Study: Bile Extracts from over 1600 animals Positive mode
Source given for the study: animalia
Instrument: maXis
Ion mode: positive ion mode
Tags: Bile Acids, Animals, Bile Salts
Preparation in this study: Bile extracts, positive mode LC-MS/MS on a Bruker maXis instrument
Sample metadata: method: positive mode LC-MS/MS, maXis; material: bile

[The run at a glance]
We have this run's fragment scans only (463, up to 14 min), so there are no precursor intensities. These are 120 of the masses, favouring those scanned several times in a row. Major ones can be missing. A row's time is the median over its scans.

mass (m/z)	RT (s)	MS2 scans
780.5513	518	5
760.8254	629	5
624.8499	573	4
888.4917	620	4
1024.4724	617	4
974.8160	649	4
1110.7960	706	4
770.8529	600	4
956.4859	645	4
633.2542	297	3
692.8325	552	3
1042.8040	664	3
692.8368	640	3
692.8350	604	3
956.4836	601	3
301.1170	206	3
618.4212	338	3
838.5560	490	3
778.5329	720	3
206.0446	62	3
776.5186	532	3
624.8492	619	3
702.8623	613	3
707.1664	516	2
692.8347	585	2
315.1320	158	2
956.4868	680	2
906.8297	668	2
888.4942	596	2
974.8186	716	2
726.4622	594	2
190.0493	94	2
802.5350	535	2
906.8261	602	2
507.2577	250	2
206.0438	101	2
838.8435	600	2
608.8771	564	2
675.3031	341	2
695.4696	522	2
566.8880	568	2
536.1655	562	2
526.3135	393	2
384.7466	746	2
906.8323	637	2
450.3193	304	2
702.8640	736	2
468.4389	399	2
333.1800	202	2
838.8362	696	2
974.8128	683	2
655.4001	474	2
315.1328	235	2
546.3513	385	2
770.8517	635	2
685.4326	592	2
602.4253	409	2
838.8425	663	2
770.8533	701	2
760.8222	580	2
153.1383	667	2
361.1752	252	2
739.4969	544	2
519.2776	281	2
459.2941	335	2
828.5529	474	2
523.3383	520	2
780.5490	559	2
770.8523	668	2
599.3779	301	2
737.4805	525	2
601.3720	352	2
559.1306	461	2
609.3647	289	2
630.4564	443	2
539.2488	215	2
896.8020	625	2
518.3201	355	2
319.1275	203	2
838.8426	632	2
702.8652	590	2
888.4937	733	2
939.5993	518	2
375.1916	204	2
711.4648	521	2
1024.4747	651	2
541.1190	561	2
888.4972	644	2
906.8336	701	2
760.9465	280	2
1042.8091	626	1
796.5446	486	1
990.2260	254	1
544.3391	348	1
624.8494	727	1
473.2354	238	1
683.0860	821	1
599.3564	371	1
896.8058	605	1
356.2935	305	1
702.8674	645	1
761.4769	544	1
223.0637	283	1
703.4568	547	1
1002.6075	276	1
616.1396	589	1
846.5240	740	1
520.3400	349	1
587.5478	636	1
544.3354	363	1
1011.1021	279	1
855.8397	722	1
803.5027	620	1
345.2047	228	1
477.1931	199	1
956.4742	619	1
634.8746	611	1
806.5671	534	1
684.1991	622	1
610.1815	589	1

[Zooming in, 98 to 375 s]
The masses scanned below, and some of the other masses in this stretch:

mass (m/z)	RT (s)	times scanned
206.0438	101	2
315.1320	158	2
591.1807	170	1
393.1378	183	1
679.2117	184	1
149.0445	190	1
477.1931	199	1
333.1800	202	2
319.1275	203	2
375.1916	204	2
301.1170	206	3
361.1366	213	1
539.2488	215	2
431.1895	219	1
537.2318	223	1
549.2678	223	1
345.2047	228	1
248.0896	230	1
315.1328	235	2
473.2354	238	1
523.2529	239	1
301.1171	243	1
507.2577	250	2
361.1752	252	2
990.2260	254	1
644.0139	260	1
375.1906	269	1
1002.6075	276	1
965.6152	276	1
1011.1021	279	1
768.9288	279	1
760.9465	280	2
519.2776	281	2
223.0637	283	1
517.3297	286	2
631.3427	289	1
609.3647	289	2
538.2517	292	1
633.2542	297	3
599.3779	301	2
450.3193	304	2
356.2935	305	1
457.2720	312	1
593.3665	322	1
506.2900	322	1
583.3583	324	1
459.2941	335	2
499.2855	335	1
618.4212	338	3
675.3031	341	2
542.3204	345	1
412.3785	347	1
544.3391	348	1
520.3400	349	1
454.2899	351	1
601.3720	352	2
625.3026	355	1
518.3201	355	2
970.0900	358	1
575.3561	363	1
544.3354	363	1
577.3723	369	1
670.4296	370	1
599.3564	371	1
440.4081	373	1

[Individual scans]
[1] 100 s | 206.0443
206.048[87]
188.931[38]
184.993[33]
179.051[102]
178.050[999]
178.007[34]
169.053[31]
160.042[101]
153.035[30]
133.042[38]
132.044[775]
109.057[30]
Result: Precursor loses CO to 178.050, C2H2O3 to 132.044. Ranked ion formulas (unconfirmed): C10H8NO4+, score 0.95. If right, neutral C10H7NO4, [M+H]+. If C10H8NO4+: assigned ions: 178.050 C9H8NO3+, 132.044 C8H6NO+. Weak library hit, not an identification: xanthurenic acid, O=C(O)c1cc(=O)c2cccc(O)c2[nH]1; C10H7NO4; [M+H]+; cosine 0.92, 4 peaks.

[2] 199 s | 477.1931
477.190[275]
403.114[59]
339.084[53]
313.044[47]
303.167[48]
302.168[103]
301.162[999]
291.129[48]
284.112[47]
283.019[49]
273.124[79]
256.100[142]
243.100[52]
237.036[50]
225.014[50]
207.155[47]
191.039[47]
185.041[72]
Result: Best ion formula, uncertain: C17H37N2O9S2+. This ion alone may not settle the call. Estimated probability 0.50.
Peaks:
191.039 = C7H11O4S+
284.112 = C14H22NOS2+
477.190 = precursor

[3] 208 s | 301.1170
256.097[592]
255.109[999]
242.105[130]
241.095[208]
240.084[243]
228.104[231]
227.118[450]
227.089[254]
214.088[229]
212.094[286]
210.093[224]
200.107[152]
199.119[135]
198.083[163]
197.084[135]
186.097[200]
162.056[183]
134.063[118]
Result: C16H17N2O4+; most likely C16H16N2O4 as [M+H]+. No structure assigned.

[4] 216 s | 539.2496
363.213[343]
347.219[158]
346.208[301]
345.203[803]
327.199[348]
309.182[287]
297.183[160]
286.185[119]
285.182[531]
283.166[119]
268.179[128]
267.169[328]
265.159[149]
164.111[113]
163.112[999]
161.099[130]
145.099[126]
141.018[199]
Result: Best ion formula, uncertain: C27H39O11+. Estimated probability 0.52.
Peaks:
141.018 = C6H5O4+
163.112 = C11H15O+
265.159 = C19H21O+
283.166 = C19H23O2+
285.182 = C19H25O2+
297.183 = C20H25O2+
309.182 = C21H25O2+
327.199 = C14H31O8+
345.203 = C21H29O4+
347.219 = C21H31O4+
363.213 = C21H31O5+
Possible structures for C27H38O11 [M+H]+ (probability):
cortisol 21-glucuronide, CC12CCC(=O)C=C1CCC1C2C(O)CC2(C)C1CCC2(O)C(=O)COC1OC(C(=O)O)C(O)C(O)C1O, p=0.20
something else, p=0.80

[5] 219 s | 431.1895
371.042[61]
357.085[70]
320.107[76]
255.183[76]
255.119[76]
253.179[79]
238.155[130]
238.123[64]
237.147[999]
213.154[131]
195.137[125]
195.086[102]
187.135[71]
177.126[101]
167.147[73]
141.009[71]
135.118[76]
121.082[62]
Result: Best ion formula, uncertain: C24H28N2NaO4+. This ion alone may not settle the call. Estimated probability 0.61.
Peaks:
238.123 = C16H16NO+
238.155 = C15H21NNa+

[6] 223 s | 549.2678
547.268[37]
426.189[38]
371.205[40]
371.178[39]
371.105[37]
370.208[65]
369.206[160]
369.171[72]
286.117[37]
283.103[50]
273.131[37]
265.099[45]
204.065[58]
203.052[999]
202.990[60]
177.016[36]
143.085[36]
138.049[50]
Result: The ion is C27H42NaO10+. This ion alone may not settle the call. Estimated probability 0.91.
Peaks:
203.052 = C6H12NaO6+
283.103 = C10H19O9+
369.171 = C15H29O10+
369.206 = C21H30NaO4+

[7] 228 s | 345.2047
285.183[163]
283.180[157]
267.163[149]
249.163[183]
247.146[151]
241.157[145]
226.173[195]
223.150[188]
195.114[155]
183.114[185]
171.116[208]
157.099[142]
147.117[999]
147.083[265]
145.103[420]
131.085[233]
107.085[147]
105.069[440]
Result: The ion is C21H29O4+. Estimated probability 1.00.
Peaks:
105.069 = C8H9+
107.085 = C8H11+
131.085 = C10H11+
147.117 = C11H15+
171.116 = C13H15+
223.150 = C17H19+
241.157 = C17H21O+
247.146 = C19H19+
249.163 = C19H21+
285.183 = C19H25O2+ (C2H4O2 lost)

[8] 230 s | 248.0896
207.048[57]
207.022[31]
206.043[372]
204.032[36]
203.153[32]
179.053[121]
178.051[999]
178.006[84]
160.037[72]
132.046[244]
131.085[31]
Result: Precursor loses C3H6 to 206.043. Ranked ion formulas (unconfirmed): C13H14NO4+, score 0.56. If right, neutral C13H13NO4, [M+H]+. If C13H14NO4+: fragment formulas: 206.043 C10H8NO4+, 178.051 C9H8NO3+. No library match.

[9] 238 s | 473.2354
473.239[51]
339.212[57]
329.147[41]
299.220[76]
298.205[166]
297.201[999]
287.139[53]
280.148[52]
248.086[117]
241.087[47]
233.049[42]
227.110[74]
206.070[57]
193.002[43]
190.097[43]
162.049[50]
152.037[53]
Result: Best ion formula, uncertain: C25H38NaO5S+. This ion alone may not settle the call. Estimated probability 0.79.
Peaks:
227.110 = C12H19O2S+
233.049 = C9H13O5S+
297.201 = C15H30NaO4+

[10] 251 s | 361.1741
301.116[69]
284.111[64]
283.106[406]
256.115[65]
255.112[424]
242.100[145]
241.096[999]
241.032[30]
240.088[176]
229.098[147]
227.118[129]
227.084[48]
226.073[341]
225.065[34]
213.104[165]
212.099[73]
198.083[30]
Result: C19H25N2O5+; most likely C19H24N2O5 as [M+H]+. No structure assigned. Estimated probability 0.92.
Peaks:
213.104 = C13H13N2O+
227.084 = C18H11+
227.118 = C14H15N2O+
229.098 = C13H13N2O2+
240.088 = C11H14NO5+
241.096 = C14H13N2O2+
255.112 = C15H15N2O2+
283.106 = C16H15N2O3+
301.116 = C16H17N2O4+ (C3H8O lost)

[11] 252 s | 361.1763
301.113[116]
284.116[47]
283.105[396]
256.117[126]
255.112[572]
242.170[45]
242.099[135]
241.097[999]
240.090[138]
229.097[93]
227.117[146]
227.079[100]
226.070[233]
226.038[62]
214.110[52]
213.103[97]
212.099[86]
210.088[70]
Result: C19H25N2O5+; most likely C19H24N2O5 as [M+H]+. No structure assigned. Estimated probability 0.90.
Peaks:
213.103 = C13H13N2O+
226.070 = C10H12NO5+
227.079 = C13H11N2O2+
227.117 = C14H15N2O+
229.097 = C13H13N2O2+
241.097 = C14H13N2O2+
255.112 = C15H15N2O2+
283.105 = C16H15N2O3+

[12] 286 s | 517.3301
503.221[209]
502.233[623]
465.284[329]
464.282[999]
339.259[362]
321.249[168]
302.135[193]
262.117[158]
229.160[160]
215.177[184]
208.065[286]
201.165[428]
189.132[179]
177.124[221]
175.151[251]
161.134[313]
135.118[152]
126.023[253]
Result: [M+NH4]+ of C26H45NO6S; a weak lead is Taurochenodeoxycholic acid, CC(CCC(=O)NCCS(=O)(=O)O)C1CCC2C3C(O)CC4CC(O)CCC4(C)C3CCC12C or something close to it. Estimated probability 0.59. Class: Steroids and steroid derivatives.
Peaks:
126.023 = C2H8NO3S+
161.134 = C9H21S+
175.151 = C10H23S+
177.124 = C7H17N2O3+
189.132 = C10H21OS+
201.165 = C15H21+
208.065 = C7H14NO4S+
215.177 = C16H23+
464.282 = C26H42NO4S+ (2 H2O + NH3 lost)

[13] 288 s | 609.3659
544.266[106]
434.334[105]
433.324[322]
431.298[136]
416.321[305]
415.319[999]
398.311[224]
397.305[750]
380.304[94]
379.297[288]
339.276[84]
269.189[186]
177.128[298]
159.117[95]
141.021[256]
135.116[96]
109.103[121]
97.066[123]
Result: Best ion formula, uncertain: C33H53O10+. This scan alone may not settle the call. Estimated probability 0.78.
Peaks:
109.103 = C8H13+
135.116 = C10H15+
159.117 = C12H15+
177.128 = C12H17O+
269.189 = C19H25O+
379.297 = C27H39O+
415.319 = C27H43O3+

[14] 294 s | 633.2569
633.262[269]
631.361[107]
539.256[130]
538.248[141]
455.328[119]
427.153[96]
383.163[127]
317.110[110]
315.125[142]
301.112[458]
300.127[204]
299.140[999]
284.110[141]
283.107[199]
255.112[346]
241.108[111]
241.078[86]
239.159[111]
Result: Best ion formula, uncertain: C33H37N4O9+. The call may need more than this one scan. Estimated probability 0.65.
Peaks:
239.159 = C9H23N2O5+
255.112 = C15H15N2O2+
283.107 = C16H15N2O3+
284.110 = C8H18N3O8+
299.140 = C17H19N2O3+
300.127 = C10H22NO9+
538.248 = C30H36NO8+ (C3HN3O lost)

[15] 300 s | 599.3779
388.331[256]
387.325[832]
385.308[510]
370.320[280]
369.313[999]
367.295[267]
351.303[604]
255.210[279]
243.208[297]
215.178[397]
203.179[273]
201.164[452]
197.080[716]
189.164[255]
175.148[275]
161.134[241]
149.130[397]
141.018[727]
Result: C32H55O10+; most likely C32H54O10 as [M+H]+. No structure assigned. Estimated probability 0.77. Class: Steroids and steroid derivatives.
Peaks:
141.018 = C6H5O4+
175.148 = C13H19+
189.164 = C14H21+
197.080 = C10H13O4+
201.164 = C15H21+
203.179 = C15H23+
215.178 = C16H23+
243.208 = C18H27+
255.210 = C19H27+
369.313 = C26H41O+
385.308 = C26H41O2+
387.325 = C26H43O2+

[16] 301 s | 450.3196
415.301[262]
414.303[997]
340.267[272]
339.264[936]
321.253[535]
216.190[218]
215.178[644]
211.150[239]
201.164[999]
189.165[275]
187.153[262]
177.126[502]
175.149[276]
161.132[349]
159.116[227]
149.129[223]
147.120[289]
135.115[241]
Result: [M+H]+ of C26H43NO5, probably Glycoursodeoxycholic acid, CC(CCC(=O)NCC(=O)O)C1CCC2C3C(O)CC4CC(O)CCC4(C)C3CCC12C. Estimated probability 0.81. Class: Steroids and steroid derivatives.
Peaks:
159.116 = C12H15+
161.132 = C12H17+
175.149 = C13H19+
177.126 = C12H17O+
189.165 = C14H21+
201.164 = C15H21+
215.178 = C16H23+
414.303 = C26H40NO3+ (2 H2O lost)
Possible structures for C26H43NO5 [M+H]+ (probability):
Glycoursodeoxycholic acid, CC(CCC(=O)NCC(=O)O)C1CCC2C3C(O)CC4CC(O)CCC4(C)C3CCC12C, p=0.81
glycodeoxycholic acid, CC(CCC(=O)NCC(=O)O)C1CCC2C3CCC4CC(O)CCC4(C)C3CC(O)C12C, p=0.03
something else, p=0.16

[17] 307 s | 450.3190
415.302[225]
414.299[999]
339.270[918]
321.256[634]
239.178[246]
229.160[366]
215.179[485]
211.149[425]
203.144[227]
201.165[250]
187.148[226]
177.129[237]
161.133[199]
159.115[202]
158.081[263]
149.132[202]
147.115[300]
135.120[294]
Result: [M+H]+ of C26H43NO5, probably Glycoursodeoxycholic acid, CC(CCC(=O)NCC(=O)O)C1CCC2C3C(O)CC4CC(O)CCC4(C)C3CCC12C. Estimated probability 0.81. Class: Steroids and steroid derivatives.
Peaks:
147.115 = C11H15+
149.132 = C11H17+
158.081 = C7H12NO3+
159.115 = C12H15+
161.133 = C12H17+
187.148 = C14H19+
203.144 = C14H19O+
211.149 = C16H19+
215.179 = C16H23+
229.160 = C16H21O+
239.178 = C18H23+
321.256 = C24H33+
339.270 = C24H35O+
414.299 = C26H40NO3+ (2 H2O lost)
Possible structures for C26H43NO5 [M+H]+ (probability):
Glycoursodeoxycholic acid, CC(CCC(=O)NCC(=O)O)C1CCC2C3C(O)CC4CC(O)CCC4(C)C3CCC12C, p=0.81
glycodeoxycholic acid, CC(CCC(=O)NCC(=O)O)C1CCC2C3CCC4CC(O)CCC4(C)C3CC(O)C12C, p=0.03
something else, p=0.16

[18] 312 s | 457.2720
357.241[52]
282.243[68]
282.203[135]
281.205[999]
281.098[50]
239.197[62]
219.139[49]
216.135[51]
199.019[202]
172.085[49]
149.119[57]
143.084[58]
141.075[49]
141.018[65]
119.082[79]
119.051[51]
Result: Best ion formula, uncertain: C24H42O6P+. This ion alone may not settle the call.

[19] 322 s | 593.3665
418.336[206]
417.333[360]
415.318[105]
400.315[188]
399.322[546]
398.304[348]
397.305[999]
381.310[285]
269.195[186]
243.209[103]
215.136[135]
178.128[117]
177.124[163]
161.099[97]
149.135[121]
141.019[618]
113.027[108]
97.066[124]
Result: Best ion formula, uncertain: C33H53O9+. Some main peaks are unassigned, so the spectrum may be mixed.

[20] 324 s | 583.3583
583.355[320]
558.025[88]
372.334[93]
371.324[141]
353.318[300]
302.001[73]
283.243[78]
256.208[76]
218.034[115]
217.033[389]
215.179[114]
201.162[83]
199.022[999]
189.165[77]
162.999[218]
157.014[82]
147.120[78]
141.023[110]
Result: Best ion formula, uncertain: C33H52NaO7+. Estimated probability 0.52.
Peaks:
157.014 = C6H5O5+
162.999 = C6H4NaO4+
189.165 = C14H21+
215.179 = C16H23+
283.243 = C21H31+
583.355 = precursor

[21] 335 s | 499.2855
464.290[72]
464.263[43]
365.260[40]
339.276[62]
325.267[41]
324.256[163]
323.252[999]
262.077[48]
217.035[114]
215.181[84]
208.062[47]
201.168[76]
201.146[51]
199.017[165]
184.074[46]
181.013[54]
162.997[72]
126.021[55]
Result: Best ion formula, uncertain: C24H44NaO9+. This scan alone may not settle the call. Estimated probability 0.79.
Peaks:
181.013 = C8H5O5+
201.146 = C11H21O3+
215.181 = C16H23+
217.035 = C8H9O7+
323.252 = C18H36NaO3+

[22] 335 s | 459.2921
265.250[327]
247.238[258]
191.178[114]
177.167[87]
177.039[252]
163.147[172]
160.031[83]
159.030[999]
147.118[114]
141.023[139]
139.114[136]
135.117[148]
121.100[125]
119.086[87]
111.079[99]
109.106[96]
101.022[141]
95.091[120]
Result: Small ions: 135.117 C10H15+, 119.086 C9H11+. No confident formula. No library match.

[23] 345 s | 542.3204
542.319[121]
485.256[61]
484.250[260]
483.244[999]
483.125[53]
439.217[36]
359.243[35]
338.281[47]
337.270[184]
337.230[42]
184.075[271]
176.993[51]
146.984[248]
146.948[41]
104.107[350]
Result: C26H50NNaO7P+; most likely C26H50NO7P as [M+Na]+. No structure assigned. Estimated probability 0.96. Class: Glycerophospholipids.
Peaks:
104.107 = C5H14NO+
146.948 = C3O5P+
146.984 = C4H4O4P+
483.244 = C23H41NaO7P+ (C3H9N lost)
542.319 = precursor

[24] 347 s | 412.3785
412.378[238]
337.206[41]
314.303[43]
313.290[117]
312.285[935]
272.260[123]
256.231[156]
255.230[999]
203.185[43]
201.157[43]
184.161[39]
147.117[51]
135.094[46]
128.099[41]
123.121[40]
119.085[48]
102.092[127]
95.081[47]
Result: C25H50NO3+; most likely C25H49NO3 as [M+H]+. No structure assigned. Estimated probability 0.84. Class: Fatty Acyls. This scan alone may not settle the call.
Peaks:
102.092 = C5H12NO+
119.085 = C9H11+
147.117 = C11H15+
255.230 = C16H31O2+
272.260 = C16H34NO2+
314.303 = C19H40NO2+ (C6H10O lost)
412.378 = precursor
Possible structures for C25H49NO3 [M+H]+ (probability):
CCCCCCCCCCCCCC(=O)OCCN1C(C)(C)CC(O)CC1(C)C (in silico), p=0.16
something else, p=0.84

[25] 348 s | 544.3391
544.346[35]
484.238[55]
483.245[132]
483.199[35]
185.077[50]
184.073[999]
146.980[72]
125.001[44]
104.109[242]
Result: Likely the lipid LPC 20:4 (C28H50NO7P, [M+H]+). Estimated probability 0.71.
Peaks:
125.001 = C2H6O4P+
184.073 = C5H15NO4P+

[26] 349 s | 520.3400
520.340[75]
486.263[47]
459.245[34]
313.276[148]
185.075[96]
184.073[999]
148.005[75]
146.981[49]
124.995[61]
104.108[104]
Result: Appears at about the same time as scan 23, and together they fit one molecule, C26H50NO7P, as [M+Na]+ there and [M+H]+ here. Tentatively the lipid LPC 18:2 (C26H50NO7P, [M+H]+). Estimated probability 0.52.
Peaks:
104.108 = C5H14NO+
184.073 = C5H15NO4P+
313.276 = C19H37O3+
520.340 = precursor

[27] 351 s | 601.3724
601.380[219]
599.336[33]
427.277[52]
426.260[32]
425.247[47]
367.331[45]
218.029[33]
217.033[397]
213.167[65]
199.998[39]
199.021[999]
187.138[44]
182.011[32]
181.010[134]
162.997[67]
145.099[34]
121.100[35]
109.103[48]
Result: C33H54NaO8+; most likely C33H54O8 as [M+Na]+. No structure assigned. Estimated probability 0.78. Class: Steroids and steroid derivatives. This scan alone may not settle the call.
Peaks:
109.103 = C8H13+
181.010 = C6H6NaO5+
199.021 = C6H8NaO6+
425.247 = C21H38NaO7+
427.277 = C25H40NaO4+

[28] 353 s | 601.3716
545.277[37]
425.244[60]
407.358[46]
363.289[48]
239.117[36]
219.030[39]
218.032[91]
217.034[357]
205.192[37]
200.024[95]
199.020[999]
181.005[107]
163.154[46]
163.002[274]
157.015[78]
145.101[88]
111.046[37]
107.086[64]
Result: C33H54NaO8+; most likely C33H54O8 as [M+Na]+. No structure assigned. Estimated probability 0.83. Class: Steroids and steroid derivatives. This scan alone may not settle the call.
Peaks:
107.086 = C8H11+
145.101 = C11H13+
199.020 = C6H8NaO6+
217.034 = C8H9O7+

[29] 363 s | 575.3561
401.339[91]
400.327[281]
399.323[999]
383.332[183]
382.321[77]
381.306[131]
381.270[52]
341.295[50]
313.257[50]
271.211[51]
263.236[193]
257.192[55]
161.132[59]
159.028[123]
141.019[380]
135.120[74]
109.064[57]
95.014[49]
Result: Best ion formula, uncertain: C31H52NaO8+. This ion alone may not settle the call. Estimated probability 0.76.
Peaks:
109.064 = C7H9O+
141.019 = C6H5O4+
159.028 = C6H7O5+
161.132 = C12H17+
383.332 = C27H43O+
399.323 = C25H44NaO2+

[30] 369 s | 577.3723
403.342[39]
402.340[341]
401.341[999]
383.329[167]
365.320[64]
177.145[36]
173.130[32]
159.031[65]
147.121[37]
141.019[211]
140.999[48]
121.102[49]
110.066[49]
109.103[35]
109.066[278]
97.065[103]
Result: C33H53O8+; most likely C33H52O8 as [M+H]+. No structure assigned. Estimated probability 0.88. Class: Steroids and steroid derivatives.
Peaks:
97.065 = C6H9O+
109.066 = C7H9O+
121.102 = C9H13+
141.019 = C6H5O4+
365.320 = C27H41+
383.329 = C27H43O+
401.341 = C27H45O2+
Possible structures for C33H52O8 [M+H]+ (probability):
CC(CCCC(C)C1CCC2C3CCC4=CC(=O)CCC4(C)C3CCC12C)COC1OC(C(=O)O)C(O)C(O)C1O (in silico), p=0.13
something else, p=0.87

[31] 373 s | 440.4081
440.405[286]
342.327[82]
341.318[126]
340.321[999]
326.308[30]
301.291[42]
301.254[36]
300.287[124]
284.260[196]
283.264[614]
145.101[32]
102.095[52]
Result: C27H54NO3+; most likely C27H53NO3 as [M+H]+. No structure assigned. Estimated probability 0.90. Class: Fatty Acyls. This scan alone may not settle the call.
Peaks:
283.264 = C18H35O2+
284.260 = C17H34NO2+
300.287 = C18H38NO2+
340.321 = C21H42NO2+
341.318 = C25H41+
440.405 = precursor
Possible structures for C27H53NO3 [M+H]+ (probability):
CCCCCCCCCCCCCCCC(=O)OCCN1C(C)(C)CC(O)CC1(C)C (in silico), p=0.19
something else, p=0.81

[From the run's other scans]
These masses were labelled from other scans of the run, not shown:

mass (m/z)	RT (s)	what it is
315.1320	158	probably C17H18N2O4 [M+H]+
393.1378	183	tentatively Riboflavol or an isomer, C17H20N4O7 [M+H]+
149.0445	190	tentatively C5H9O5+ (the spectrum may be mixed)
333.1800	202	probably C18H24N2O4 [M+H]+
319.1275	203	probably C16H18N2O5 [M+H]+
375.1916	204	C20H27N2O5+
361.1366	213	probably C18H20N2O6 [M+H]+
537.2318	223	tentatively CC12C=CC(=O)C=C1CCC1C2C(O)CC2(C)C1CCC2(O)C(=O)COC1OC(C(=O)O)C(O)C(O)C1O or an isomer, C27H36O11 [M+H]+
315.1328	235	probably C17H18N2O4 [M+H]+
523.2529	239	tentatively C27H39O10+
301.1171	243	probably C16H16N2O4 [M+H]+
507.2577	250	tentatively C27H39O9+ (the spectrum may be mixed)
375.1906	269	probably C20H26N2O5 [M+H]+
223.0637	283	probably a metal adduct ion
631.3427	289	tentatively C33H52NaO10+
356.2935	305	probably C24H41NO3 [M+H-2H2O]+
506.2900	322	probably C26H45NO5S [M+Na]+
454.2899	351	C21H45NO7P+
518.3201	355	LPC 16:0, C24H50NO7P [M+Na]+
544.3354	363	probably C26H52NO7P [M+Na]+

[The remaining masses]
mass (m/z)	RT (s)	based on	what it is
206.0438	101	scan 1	unknown
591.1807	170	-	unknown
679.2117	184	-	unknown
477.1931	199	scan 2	tentatively C17H37N2O9S2+
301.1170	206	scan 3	probably C16H16N2O4 [M+H]+
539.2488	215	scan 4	tentatively C27H39O11+
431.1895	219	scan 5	tentatively C24H28N2NaO4+
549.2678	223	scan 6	probably C27H42NaO10+
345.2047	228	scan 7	C21H29O4+
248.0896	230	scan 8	unknown
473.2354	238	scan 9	tentatively C25H38NaO5S+
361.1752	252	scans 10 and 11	probably C19H24N2O5 [M+H]+
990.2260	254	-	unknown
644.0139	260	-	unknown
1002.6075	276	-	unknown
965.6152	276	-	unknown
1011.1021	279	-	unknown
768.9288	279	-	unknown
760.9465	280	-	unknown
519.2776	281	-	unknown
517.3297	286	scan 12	tentatively Taurochenodeoxycholic acid or an isomer, C26H45NO6S [M+NH4]+
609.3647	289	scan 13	tentatively C33H53O10+
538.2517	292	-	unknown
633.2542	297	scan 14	tentatively C33H37N4O9+
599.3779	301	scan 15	probably C32H54O10 [M+H]+
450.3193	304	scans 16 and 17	likely Glycoursodeoxycholic acid, C26H43NO5 [M+H]+
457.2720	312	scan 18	tentatively C24H42O6P+
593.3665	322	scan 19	tentatively C33H53O9+ (the spectrum may be mixed)
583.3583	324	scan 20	tentatively C33H52NaO7+
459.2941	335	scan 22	unknown
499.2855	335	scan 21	tentatively C24H44NaO9+
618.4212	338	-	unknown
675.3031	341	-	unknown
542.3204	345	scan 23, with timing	probably [M+Na]+ of the molecule that gives 520.3400 (tentatively LPC 18:2)
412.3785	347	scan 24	probably C25H49NO3 [M+H]+
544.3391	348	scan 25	likely LPC 20:4, C28H50NO7P [M+H]+
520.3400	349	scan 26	tentatively LPC 18:2, C26H50NO7P [M+H]+
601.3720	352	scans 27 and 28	probably C33H54O8 [M+Na]+
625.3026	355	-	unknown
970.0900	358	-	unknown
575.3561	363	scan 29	tentatively C31H52NaO8+
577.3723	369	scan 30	probably C33H52O8 [M+H]+
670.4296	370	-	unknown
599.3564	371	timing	probably [M+Na]+ of the molecule that gives 577.3723 (C33H52O8)
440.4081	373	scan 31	probably C27H53NO3 [M+H]+

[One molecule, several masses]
- At 349 s, 2 masses probably come from one molecule, tentatively LPC 18:2 (C26H50NO7P): 520.3400 [M+H]+ and 542.3204 [M+Na]+.
- At 369 s, 2 masses probably come from one molecule, C33H52O8: 577.3723 [M+H]+ and 599.3564 [M+Na]+.